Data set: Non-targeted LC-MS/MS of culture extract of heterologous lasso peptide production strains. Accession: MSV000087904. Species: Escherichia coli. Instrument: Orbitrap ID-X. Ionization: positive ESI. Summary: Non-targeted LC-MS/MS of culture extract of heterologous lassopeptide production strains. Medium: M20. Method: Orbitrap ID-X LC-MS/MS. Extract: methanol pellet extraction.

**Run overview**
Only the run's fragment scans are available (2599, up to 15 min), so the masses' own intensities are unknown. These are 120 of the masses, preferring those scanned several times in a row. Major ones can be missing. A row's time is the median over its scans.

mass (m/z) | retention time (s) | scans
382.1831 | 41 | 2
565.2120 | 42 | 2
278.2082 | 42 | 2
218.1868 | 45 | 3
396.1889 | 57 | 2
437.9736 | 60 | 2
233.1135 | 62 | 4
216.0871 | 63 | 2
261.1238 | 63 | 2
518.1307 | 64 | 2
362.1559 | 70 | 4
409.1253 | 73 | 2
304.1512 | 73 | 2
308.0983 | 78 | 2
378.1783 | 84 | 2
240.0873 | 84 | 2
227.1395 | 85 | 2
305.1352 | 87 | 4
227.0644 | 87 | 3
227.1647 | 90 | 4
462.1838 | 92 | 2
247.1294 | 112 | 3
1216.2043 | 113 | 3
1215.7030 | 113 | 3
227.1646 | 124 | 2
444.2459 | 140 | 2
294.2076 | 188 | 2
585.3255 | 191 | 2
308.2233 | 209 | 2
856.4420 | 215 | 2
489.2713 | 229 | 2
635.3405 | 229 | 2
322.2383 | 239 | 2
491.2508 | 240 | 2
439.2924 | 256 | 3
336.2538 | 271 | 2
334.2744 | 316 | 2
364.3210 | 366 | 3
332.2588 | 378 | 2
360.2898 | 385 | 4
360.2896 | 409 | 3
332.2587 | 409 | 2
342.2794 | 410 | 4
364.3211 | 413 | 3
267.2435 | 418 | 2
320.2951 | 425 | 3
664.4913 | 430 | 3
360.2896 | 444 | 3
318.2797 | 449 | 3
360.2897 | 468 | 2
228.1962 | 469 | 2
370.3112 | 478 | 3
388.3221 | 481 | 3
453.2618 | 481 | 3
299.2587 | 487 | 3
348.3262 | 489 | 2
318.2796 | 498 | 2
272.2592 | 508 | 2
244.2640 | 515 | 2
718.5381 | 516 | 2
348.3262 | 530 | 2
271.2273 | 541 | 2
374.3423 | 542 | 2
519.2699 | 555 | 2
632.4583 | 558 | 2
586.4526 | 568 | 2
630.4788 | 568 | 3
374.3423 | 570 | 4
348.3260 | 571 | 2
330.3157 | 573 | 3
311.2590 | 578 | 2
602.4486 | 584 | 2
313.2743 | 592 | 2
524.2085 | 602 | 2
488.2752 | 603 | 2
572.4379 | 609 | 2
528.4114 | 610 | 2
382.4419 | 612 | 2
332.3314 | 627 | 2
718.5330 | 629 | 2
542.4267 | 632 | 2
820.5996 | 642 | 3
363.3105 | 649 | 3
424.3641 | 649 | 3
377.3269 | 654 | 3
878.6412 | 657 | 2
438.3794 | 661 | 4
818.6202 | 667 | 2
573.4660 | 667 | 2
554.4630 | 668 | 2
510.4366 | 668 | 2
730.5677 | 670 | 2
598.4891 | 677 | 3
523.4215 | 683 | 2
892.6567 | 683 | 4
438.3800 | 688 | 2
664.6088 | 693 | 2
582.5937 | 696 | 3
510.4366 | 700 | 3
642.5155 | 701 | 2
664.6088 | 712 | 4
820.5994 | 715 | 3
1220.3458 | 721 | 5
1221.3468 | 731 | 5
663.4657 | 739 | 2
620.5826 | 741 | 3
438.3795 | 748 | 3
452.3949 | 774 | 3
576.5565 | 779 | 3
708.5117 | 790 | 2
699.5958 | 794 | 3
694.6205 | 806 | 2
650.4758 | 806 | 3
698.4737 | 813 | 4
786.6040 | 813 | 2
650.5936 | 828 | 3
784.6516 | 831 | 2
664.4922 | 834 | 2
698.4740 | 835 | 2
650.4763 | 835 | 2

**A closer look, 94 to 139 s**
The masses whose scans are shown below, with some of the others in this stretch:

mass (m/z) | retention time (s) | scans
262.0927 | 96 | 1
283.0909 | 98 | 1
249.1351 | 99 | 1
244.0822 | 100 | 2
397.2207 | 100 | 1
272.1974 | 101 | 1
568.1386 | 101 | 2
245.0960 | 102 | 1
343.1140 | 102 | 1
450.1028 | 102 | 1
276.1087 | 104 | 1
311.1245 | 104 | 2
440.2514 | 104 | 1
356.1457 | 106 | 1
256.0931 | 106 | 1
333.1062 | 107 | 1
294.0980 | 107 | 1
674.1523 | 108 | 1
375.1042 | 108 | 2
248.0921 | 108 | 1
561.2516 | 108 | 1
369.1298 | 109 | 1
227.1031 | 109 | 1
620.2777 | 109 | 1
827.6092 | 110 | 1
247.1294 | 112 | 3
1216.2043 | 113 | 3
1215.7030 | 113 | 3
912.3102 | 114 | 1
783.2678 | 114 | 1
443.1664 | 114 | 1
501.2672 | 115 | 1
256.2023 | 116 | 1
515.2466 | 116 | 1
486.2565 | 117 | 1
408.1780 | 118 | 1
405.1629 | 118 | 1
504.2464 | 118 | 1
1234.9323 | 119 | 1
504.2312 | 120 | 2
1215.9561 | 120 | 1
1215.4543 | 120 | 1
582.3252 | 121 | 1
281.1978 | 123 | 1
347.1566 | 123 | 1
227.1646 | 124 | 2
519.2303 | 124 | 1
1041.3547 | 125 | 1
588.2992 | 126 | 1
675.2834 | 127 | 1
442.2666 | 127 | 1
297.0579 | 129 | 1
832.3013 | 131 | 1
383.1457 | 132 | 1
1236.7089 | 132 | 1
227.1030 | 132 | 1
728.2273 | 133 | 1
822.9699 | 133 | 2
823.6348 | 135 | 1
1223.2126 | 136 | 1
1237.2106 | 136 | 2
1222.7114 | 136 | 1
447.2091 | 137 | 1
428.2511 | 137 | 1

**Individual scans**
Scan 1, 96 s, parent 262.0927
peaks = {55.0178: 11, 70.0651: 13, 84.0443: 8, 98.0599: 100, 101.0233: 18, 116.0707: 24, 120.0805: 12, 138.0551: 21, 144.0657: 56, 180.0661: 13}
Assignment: Composition C10H16NO7+; not identified further. Likely class: Carboxylic acids and derivatives.
Assigned peaks: m/z 180.0661 C9H10NO3+; m/z 144.0657 C6H10NO3+; m/z 138.0551 C7H8NO2+; m/z 120.0805 C8H10N+; m/z 116.0707 C5H10NO2+; m/z 101.0233 C4H5O3+; m/z 98.0599 C5H8NO+; m/z 84.0443 C4H6NO+; m/z 70.0651 C4H8N+; m/z 55.0178 C3H3O+

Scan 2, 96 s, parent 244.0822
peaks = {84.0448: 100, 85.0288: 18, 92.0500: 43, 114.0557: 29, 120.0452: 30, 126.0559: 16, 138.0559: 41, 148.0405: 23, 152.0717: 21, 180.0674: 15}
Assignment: Composition C10H14NO6+; not identified further. Another ion of the same compound would help confirm this.
Assigned peaks: m/z 120.0452 C7H6NO+; m/z 114.0557 C5H8NO2+; m/z 92.0500 C6H6N+; m/z 85.0288 C4H5O2+; m/z 84.0448 C4H6NO+

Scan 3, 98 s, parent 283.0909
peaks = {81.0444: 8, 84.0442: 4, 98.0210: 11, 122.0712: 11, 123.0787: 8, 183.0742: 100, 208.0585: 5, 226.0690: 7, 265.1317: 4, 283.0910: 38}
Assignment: Tentative composition C10H16N2NaO6+. Another ion of the same compound would help confirm this.
Assigned peaks: m/z 283.0910 C10H16N2NaO6+ (precursor); m/z 226.0690 C8H13NNaO5+ loss of C2H3NO; m/z 208.0585 C8H11NNaO4+ loss of C2H5NO2; m/z 183.0742 C6H12N2NaO3+; m/z 123.0787 C6H12NaO+; m/z 98.0210 C2H5NNaO2+; m/z 81.0444 C4H5N2+

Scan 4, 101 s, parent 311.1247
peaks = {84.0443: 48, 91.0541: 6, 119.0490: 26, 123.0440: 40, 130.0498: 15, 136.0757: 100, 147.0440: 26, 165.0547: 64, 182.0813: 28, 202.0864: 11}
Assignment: Level 2: Glutamyltyrosine | C14H18N2O6 | [M+H]+ | NC(CCC(=O)NC(Cc1ccc(O)cc1)C(=O)O)C(=O)O.
Assigned peaks: m/z 202.0864 C12H12NO2+; m/z 182.0813 C9H12NO3+; m/z 165.0547 C9H9O3+; m/z 147.0440 C9H7O2+; m/z 136.0757 C8H10NO+ tyrosine immonium; m/z 130.0498 C5H8NO3+; m/z 123.0440 C7H7O2+; m/z 119.0490 C8H7O+; m/z 91.0541 C7H7+ benzyl/tropylium; m/z 84.0443 C4H6NO+

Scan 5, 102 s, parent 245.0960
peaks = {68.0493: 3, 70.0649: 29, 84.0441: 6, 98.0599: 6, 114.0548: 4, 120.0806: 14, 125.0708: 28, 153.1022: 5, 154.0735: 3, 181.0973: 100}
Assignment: C10H17N2O3S+; most likely C10H16N2O3S as [M+H]+. No structure assigned. Likely class: Carboxylic acids and derivatives.
Structure candidates for C10H16N2O3S [M+H]+, most likely first: Cyclo(L-Pro-OMet), C[S+]([O-])CCC1NC(=O)C2CCCN2C1=O, p=0.55; none of these, p=0.45
Assigned peaks: m/z 181.0973 C9H13N2O2+ loss of CH4OS; m/z 153.1022 C8H13N2O+ loss of C2H4O2S; m/z 125.0708 C6H9N2O+; m/z 120.0806 C8H10N+; m/z 98.0599 C5H8NO+; m/z 84.0441 C4H6NO+; m/z 70.0649 C4H8N+

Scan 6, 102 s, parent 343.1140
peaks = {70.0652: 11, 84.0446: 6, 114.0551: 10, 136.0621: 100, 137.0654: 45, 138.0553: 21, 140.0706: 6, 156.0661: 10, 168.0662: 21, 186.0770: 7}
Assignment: Small ions: 140.0706 C7H10NO2+, 138.0553 C7H8NO2+, 114.0551 C5H8NO2+, 84.0446 C4H6NO+, 70.0652 C4H8N+.

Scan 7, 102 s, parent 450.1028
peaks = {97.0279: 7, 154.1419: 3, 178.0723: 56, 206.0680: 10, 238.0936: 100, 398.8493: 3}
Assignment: C14H21N5O10P+; most likely C14H20N5O10P as [M+H]+. No structure assigned.
Assigned peaks: m/z 238.0936 C9H12N5O3+; m/z 178.0723 C7H8N5O+; m/z 97.0279 C5H5O2+

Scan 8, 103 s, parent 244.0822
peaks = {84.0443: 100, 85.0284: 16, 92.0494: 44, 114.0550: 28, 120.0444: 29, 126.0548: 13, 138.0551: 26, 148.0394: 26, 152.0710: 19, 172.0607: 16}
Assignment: C10H14NO6+; most likely C10H13NO6 as [M+H]+. No structure assigned.
Assigned peaks: m/z 172.0607 C7H10NO4+ loss of C3H4O2; m/z 152.0710 C8H10NO2+ loss of C2H4O4; m/z 148.0394 C8H6NO2+; m/z 138.0551 C7H8NO2+; m/z 126.0548 C6H8NO2+; m/z 120.0444 C7H6NO+; m/z 114.0550 C5H8NO2+; m/z 92.0494 C6H6N+; m/z 85.0284 C4H5O2+; m/z 84.0443 C4H6NO+

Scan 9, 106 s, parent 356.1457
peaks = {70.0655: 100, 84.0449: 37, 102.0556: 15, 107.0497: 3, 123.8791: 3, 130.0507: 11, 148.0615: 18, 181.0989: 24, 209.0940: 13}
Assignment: C15H22N3O7+; most likely C15H21N3O7 as [M+H]+. No structure assigned.
Structure candidates, most likely first: O=C(O)CCC(NC(=O)C1CCCN1C(=O)C1CCC(=O)N1)C(=O)O as [M+H]+ (in silico), p=0.18; Glu-Pro-Glu, NC(CCC(=O)O)C(=O)N1CCCC1C(=O)NC(CCC(=O)O)C(=O)O as [M+H-H2O]+, p=0.04; none of these, p=0.78
Assigned peaks: m/z 209.0940 C13H11N3+•; m/z 130.0507 C5H8NO3+; m/z 102.0556 C4H8NO2+; m/z 84.0449 C4H6NO+; m/z 70.0655 C4H8N+

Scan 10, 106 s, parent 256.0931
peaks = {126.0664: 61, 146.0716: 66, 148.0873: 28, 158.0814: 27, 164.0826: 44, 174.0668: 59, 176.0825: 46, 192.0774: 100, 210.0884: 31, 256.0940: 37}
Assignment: C10H14N3O5+; most likely C10H13N3O5 as [M+H]+. No structure assigned. Likely class: Carboxylic acids and derivatives.
Assigned peaks: m/z 256.0940 C10H14N3O5+ (precursor); m/z 192.0774 C9H10N3O2+ loss of CH2O2 + H2O; m/z 176.0825 C9H10N3O+ loss of CH4O4; m/z 174.0668 C9H8N3O+; m/z 164.0826 C8H10N3O+ loss of C2H4O4; m/z 158.0814 C7H12NO3+ loss of C3H2N2O2; m/z 148.0873 C8H10N3+; m/z 146.0716 C8H8N3+; m/z 126.0664 C5H8N3O+

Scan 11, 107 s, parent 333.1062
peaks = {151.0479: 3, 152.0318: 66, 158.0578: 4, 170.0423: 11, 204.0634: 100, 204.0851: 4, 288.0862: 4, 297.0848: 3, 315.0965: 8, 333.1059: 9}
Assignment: Appears at about the same time as scan 4, and the two masses fit one molecule, C14H18N2O6, as [M+H]+ there and [M+Na]+ here. Tentatively Glutamyltyrosine, NC(CCC(=O)NC(Cc1ccc(O)cc1)C(=O)O)C(=O)O or a related isomer (C14H18N2O6, [M+Na]+).
Structure candidates for C14H18N2O6 [M+Na]+, most likely first: Glutamyltyrosine, NC(CCC(=O)NC(Cc1ccc(O)cc1)C(=O)O)C(=O)O, p=0.13; NC(CCC(=O)OC(=O)C(N)Cc1ccc(O)cc1)C(=O)O, p=0.06; none of these, p=0.81
Assigned peaks: m/z 333.1059 C14H18N2NaO6+ (precursor); m/z 204.0634 C9H11NNaO3+; m/z 170.0423 C5H9NNaO4+; m/z 158.0578 C8H9NNaO+; m/z 152.0318 C5H7NNaO3+

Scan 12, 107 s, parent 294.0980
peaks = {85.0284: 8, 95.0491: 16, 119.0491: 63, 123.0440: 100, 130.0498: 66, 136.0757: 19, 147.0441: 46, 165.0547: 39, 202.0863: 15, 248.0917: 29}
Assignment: C14H16NO6+; most likely C14H15NO6 as [M+H]+. No structure assigned.
Structure candidates for C14H15NO6 [M+H]+, most likely first: O=C(O)C1CC(=O)N(C(Cc2ccc(O)cc2)C(=O)O)C1, p=0.22; O=C(O)C1CCC(=O)N1C(Cc1ccc(O)cc1)C(=O)O (in silico), p=0.15; none of these, p=0.63
Assigned peaks: m/z 248.0917 C13H14NO4+ loss of CH2O2; m/z 202.0863 C12H12NO2+ loss of C2H4O4; m/z 165.0547 C9H9O3+; m/z 147.0441 C9H7O2+; m/z 136.0757 C8H10NO+; m/z 130.0498 C5H8NO3+; m/z 123.0440 C7H7O2+; m/z 119.0491 C8H7O+; m/z 95.0491 C6H7O+; m/z 85.0284 C4H5O2+

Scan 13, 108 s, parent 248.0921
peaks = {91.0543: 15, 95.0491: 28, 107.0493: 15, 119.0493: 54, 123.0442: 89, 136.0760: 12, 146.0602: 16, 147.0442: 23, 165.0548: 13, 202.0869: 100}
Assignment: Composition C13H14NO4+; not identified further.
Assigned peaks: m/z 202.0869 C12H12NO2+ loss of CH2O2; m/z 165.0548 C9H9O3+ loss of C4H5NO; m/z 147.0442 C9H7O2+; m/z 146.0602 C9H8NO+; m/z 136.0760 C8H10NO+; m/z 123.0442 C7H7O2+; m/z 119.0493 C8H7O+; m/z 107.0493 C7H7O+; m/z 95.0491 C6H7O+; m/z 91.0543 C7H7+

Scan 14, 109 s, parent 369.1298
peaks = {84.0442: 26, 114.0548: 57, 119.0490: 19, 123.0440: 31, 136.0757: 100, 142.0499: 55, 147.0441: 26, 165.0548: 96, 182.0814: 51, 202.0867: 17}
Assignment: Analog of alpha-Glutamyl-Tyrosine (NC(CCC(=O)O)C(O)=NC(Cc1ccc(O)cc1)C(=O)O); mass difference +58.0055, +C2H2O2. Likely C16H20N2O8, observed as [M+H]+. The formula is firmer than the structure.
Assigned peaks: m/z 182.0814 C9H12NO3+; m/z 165.0548 C9H9O3+; m/z 147.0441 C9H7O2+; m/z 142.0499 C6H8NO3+; m/z 136.0757 C8H10NO+; m/z 123.0440 C7H7O2+; m/z 119.0490 C8H7O+; m/z 114.0548 C5H8NO2+; m/z 84.0442 C4H6NO+

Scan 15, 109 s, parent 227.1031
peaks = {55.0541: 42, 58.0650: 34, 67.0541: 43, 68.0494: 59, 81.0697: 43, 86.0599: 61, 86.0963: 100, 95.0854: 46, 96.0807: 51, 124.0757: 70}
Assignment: Composition C10H15N2O4+; not identified further.
Assigned peaks: m/z 124.0757 C7H10NO+; m/z 96.0807 C6H10N+; m/z 95.0854 C7H11+; m/z 86.0963 C5H12N+; m/z 86.0599 C4H8NO+; m/z 81.0697 C6H9+; m/z 68.0494 C4H6N+; m/z 67.0541 C5H7+; m/z 58.0650 C3H8N+; m/z 55.0541 C4H7+

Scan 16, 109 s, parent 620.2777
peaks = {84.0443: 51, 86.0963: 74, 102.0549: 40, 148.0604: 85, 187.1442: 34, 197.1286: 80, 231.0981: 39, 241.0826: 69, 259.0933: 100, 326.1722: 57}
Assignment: C25H42N5O13+; most likely C25H41N5O13 as [M+H]+. No structure assigned.
Structure candidates for C25H41N5O13 [M+H]+, most likely first: CC(C)CC(N)C(=O)NC(C(=O)NC(CCC(=O)O)C(=O)NC(CCC(=O)O)C(=O)NC(CCC(=O)O)C(=O)O)C(C)O (in silico), p=0.09; CCC(C)C(N)C(=O)NC(C(=O)NC(CCC(=O)O)C(=O)NC(CCC(=O)O)C(=O)NC(CCC(=O)O)C(=O)O)C(C)O (in silico), p=0.04; none of these, p=0.87
Assigned peaks: m/z 259.0933 C10H15N2O6+; m/z 241.0826 C10H13N2O5+; m/z 231.0981 C9H15N2O5+; m/z 197.1286 C10H17N2O2+; m/z 187.1442 C9H19N2O2+; m/z 148.0604 C5H10NO4+; m/z 102.0549 C4H8NO2+; m/z 86.0963 C5H12N+; m/z 84.0443 C4H6NO+

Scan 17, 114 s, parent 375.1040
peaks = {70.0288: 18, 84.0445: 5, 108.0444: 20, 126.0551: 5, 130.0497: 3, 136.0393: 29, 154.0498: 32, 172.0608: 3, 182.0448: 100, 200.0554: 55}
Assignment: Ion C14H19N2O10+; neutral C14H18N2O10, RDBE 7; structure open.
Assigned peaks: m/z 200.0554 C8H10NO5+; m/z 182.0448 C8H8NO4+; m/z 154.0498 C7H8NO3+; m/z 136.0393 C7H6NO2+; m/z 126.0551 C6H8NO2+; m/z 108.0444 C6H6NO+; m/z 84.0445 C4H6NO+; m/z 70.0288 C3H4NO+

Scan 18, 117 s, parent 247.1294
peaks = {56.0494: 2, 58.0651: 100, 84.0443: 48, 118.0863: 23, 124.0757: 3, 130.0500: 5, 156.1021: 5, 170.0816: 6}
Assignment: C10H19N2O5+; most likely C10H18N2O5 as [M+H]+. No structure assigned.
Structure candidates for C10H18N2O5 [M+H]+, most likely first: CCC(NC(=O)CCC(N)C(=O)O)C(=O)OC (in silico), p=0.10; none of these, p=0.90
Assigned peaks: m/z 170.0816 C8H12NO3+ loss of C2H7NO2; m/z 156.1021 C8H14NO2+ loss of C2H5NO3; m/z 130.0500 C5H8NO3+; m/z 118.0863 C5H12NO2+; m/z 84.0443 C4H6NO+; m/z 58.0651 C3H8N+

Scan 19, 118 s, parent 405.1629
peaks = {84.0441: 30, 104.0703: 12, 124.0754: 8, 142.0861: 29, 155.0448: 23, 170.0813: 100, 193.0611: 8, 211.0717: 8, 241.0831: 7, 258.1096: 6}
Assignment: Small ions: 170.0813 C8H12NO3+, 155.0448 C6H7N2O3+, 142.0861 C7H12NO2+, 124.0754 C7H10NO+, 104.0703 C4H10NO2+, 84.0441 C4H6NO+. Often a marker: 84.0441 (glutamate or glutamine fragment); isomers are possible. Ranked ion formulas (unconfirmed): C15H25N4O9+, score 0.24.

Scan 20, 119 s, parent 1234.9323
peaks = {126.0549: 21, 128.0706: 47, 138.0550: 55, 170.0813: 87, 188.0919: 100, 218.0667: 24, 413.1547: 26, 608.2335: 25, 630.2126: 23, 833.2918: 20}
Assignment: Small ions: 170.0813 C8H12NO3+, 138.0550 C7H8NO2+, 128.0706 C6H10NO2+, 126.0549 C6H8NO2+.

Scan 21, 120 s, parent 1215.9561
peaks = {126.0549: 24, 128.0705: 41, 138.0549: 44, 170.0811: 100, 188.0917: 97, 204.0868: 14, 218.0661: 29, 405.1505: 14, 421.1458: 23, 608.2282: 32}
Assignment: Small ions: 170.0811 C8H12NO3+, 138.0549 C7H8NO2+, 128.0705 C6H10NO2+, 126.0549 C6H8NO2+.

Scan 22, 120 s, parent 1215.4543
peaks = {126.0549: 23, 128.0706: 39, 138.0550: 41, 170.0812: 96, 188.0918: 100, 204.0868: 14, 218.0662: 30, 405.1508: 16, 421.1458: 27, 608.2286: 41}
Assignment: Small ions: 170.0812 C8H12NO3+, 138.0550 C7H8NO2+, 128.0706 C6H10NO2+, 126.0549 C6H8NO2+.

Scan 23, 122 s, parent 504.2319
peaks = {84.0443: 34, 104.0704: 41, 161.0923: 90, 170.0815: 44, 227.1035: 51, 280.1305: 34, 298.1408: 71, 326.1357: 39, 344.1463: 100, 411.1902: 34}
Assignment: Small ions: 170.0815 C8H12NO3+, 161.0923 C6H13N2O3+, 104.0704 C4H10NO2+, 84.0443 C4H6NO+. Often a marker: 84.0443 (glutamate or glutamine fragment); isomers are possible.

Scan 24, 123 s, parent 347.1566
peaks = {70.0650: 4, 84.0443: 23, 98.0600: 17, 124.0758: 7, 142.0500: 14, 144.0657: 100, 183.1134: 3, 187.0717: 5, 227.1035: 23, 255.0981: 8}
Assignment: C13H23N4O7+; most likely C13H22N4O7 as [M+H]+. No structure assigned.
Assigned peaks: m/z 255.0981 C11H15N2O5+ loss of C2H8N2O2; m/z 187.0717 C7H11N2O4+; m/z 144.0657 C6H10NO3+; m/z 142.0500 C6H8NO3+; m/z 124.0758 C7H10NO+; m/z 98.0600 C5H8NO+; m/z 84.0443 C4H6NO+; m/z 70.0650 C4H8N+

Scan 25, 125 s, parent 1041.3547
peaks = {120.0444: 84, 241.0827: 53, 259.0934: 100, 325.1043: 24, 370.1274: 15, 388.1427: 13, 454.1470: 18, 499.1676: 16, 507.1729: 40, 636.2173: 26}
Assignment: No annotation.

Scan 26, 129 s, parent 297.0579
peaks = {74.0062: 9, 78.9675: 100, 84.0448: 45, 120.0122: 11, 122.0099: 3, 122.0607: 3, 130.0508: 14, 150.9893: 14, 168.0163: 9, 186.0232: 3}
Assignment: C9H17N2O5S2+; most likely C9H16N2O5S2 as [M+H]+. No structure assigned. Likely class: Carboxylic acids and derivatives.
Structure candidates for C9H16N2O5S2 [M+H]+, most likely first: CSSCC(NC(=O)CCC(N)C(=O)O)C(=O)O (in silico), p=0.22; none of these, p=0.78
Assigned peaks: m/z 120.0122 C3H6NO2S+; m/z 84.0448 C4H6NO+; m/z 78.9675 CH3S2+; m/z 74.0062 C2H4NS+

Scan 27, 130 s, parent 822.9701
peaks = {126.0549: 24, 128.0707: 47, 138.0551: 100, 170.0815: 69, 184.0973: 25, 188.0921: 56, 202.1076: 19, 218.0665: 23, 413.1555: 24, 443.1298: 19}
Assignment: Small ions: 170.0815 C8H12NO3+, 138.0551 C7H8NO2+, 128.0707 C6H10NO2+, 126.0549 C6H8NO2+.

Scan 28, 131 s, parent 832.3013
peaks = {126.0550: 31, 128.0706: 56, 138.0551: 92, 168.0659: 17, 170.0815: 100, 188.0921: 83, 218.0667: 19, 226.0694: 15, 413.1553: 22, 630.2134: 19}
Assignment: Small ions: 170.0815 C8H12NO3+, 168.0659 C8H10NO3+, 138.0551 C7H8NO2+, 128.0706 C6H10NO2+, 126.0550 C6H8NO2+.

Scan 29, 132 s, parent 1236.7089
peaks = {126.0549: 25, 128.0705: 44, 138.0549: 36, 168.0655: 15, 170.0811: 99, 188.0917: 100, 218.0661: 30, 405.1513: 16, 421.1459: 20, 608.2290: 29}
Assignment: Small ions: 170.0811 C8H12NO3+, 168.0655 C8H10NO3+, 138.0549 C7H8NO2+, 128.0705 C6H10NO2+, 126.0549 C6H8NO2+.

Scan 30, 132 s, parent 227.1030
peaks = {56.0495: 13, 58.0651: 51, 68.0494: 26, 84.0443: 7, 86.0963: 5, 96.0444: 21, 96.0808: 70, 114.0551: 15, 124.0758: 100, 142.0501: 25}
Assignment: Composition C10H15N2O4+; not identified further.
Assigned peaks: m/z 142.0501 C6H8NO3+ loss of C4H7NO; m/z 124.0758 C7H10NO+; m/z 114.0551 C5H8NO2+; m/z 96.0808 C6H10N+; m/z 96.0444 C5H6NO+; m/z 86.0963 C5H12N+; m/z 84.0443 C4H6NO+; m/z 68.0494 C4H6N+; m/z 58.0651 C3H8N+; m/z 56.0495 C3H6N+

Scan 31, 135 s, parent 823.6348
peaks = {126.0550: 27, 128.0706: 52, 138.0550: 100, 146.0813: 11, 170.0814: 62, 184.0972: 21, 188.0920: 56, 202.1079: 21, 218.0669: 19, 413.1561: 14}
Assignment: Small ions: 170.0814 C8H12NO3+, 146.0813 C6H12NO3+, 138.0550 C7H8NO2+, 128.0706 C6H10NO2+, 126.0550 C6H8NO2+.

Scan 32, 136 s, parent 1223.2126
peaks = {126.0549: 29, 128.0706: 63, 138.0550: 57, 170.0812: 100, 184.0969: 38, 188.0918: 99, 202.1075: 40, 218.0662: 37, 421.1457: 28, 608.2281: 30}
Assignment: Small ions: 170.0812 C8H12NO3+, 138.0550 C7H8NO2+, 128.0706 C6H10NO2+, 126.0549 C6H8NO2+.

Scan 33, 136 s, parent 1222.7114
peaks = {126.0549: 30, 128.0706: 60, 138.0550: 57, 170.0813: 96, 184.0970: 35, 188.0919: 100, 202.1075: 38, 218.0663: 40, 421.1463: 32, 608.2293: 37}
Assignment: Small ions: 170.0813 C8H12NO3+, 138.0550 C7H8NO2+, 128.0706 C6H10NO2+, 126.0549 C6H8NO2+.

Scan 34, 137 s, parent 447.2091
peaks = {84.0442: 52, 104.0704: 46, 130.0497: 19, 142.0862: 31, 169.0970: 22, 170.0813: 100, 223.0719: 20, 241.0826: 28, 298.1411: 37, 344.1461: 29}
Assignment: Small ions: 170.0813 C8H12NO3+, 169.0970 C8H13N2O2+, 142.0862 C7H12NO2+, 130.0497 C5H8NO3+, 104.0704 C4H10NO2+, 84.0442 C4H6NO+. Often a marker: 84.0442 (glutamate or glutamine fragment); isomers are possible. Ranked ion formulas (unconfirmed): C18H31N4O9+, score 0.33.

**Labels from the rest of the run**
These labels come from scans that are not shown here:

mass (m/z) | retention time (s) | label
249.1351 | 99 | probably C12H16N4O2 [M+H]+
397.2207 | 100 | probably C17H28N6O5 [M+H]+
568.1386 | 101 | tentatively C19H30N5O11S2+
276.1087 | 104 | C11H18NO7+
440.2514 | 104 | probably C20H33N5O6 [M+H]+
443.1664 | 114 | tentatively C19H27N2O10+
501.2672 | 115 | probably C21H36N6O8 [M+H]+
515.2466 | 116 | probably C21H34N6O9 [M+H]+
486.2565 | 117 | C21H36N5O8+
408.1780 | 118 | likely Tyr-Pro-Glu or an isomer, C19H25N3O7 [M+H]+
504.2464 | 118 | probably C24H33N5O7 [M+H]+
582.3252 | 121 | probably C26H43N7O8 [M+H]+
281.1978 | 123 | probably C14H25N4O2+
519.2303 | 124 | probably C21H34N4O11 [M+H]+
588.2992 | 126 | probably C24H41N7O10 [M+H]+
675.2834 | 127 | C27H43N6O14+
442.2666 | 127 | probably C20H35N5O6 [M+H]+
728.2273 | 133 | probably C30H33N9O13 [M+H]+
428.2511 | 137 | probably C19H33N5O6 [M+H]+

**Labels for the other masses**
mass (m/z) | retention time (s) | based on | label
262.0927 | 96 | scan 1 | C10H16NO7+
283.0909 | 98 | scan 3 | tentatively C10H16N2NaO6+
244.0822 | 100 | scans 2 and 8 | probably C10H13NO6 [M+H]+
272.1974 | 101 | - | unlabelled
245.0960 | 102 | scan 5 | probably C10H16N2O3S [M+H]+
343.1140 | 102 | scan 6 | unlabelled
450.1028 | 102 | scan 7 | probably C14H20N5O10P [M+H]+
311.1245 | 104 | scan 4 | putatively Glutamyltyrosine, C14H18N2O6 [M+H]+
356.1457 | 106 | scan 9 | probably C15H21N3O7 [M+H]+
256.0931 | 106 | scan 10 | probably C10H13N3O5 [M+H]+
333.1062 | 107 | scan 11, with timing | probably [M+Na]+ of the molecule that gives 311.1245 (putatively Glutamyltyrosine)
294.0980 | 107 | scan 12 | probably C14H15NO6 [M+H]+
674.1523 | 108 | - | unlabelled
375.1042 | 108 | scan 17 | C14H19N2O10+
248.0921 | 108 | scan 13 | C13H14NO4+
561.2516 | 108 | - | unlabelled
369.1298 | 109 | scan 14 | probably C16H20N2O8 [M+H]+
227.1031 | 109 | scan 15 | C10H15N2O4+
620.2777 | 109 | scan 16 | probably C25H41N5O13 [M+H]+
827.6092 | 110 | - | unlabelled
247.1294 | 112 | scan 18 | probably C10H18N2O5 [M+H]+
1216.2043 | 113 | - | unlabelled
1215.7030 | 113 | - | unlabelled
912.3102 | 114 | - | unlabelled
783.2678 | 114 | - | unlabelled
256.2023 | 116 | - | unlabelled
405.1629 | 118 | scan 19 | unlabelled
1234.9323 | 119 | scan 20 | unlabelled
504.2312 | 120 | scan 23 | unlabelled
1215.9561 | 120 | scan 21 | unlabelled
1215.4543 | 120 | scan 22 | unlabelled
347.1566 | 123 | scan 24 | probably C13H22N4O7 [M+H]+
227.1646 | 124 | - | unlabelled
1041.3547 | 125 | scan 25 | unlabelled
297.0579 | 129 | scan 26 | probably C9H16N2O5S2 [M+H]+
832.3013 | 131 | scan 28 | unlabelled
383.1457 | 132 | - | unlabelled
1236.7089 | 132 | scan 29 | unlabelled
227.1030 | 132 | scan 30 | C10H15N2O4+
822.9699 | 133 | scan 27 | unlabelled
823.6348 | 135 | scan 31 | unlabelled
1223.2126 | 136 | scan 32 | unlabelled
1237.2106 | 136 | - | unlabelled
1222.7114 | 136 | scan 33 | unlabelled
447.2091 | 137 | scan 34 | unlabelled

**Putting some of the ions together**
- At 104 s, 2 masses probably come from one molecule, putatively Glutamyltyrosine (C14H18N2O6): 311.1245 [M+H]+ and 333.1062 [M+Na]+.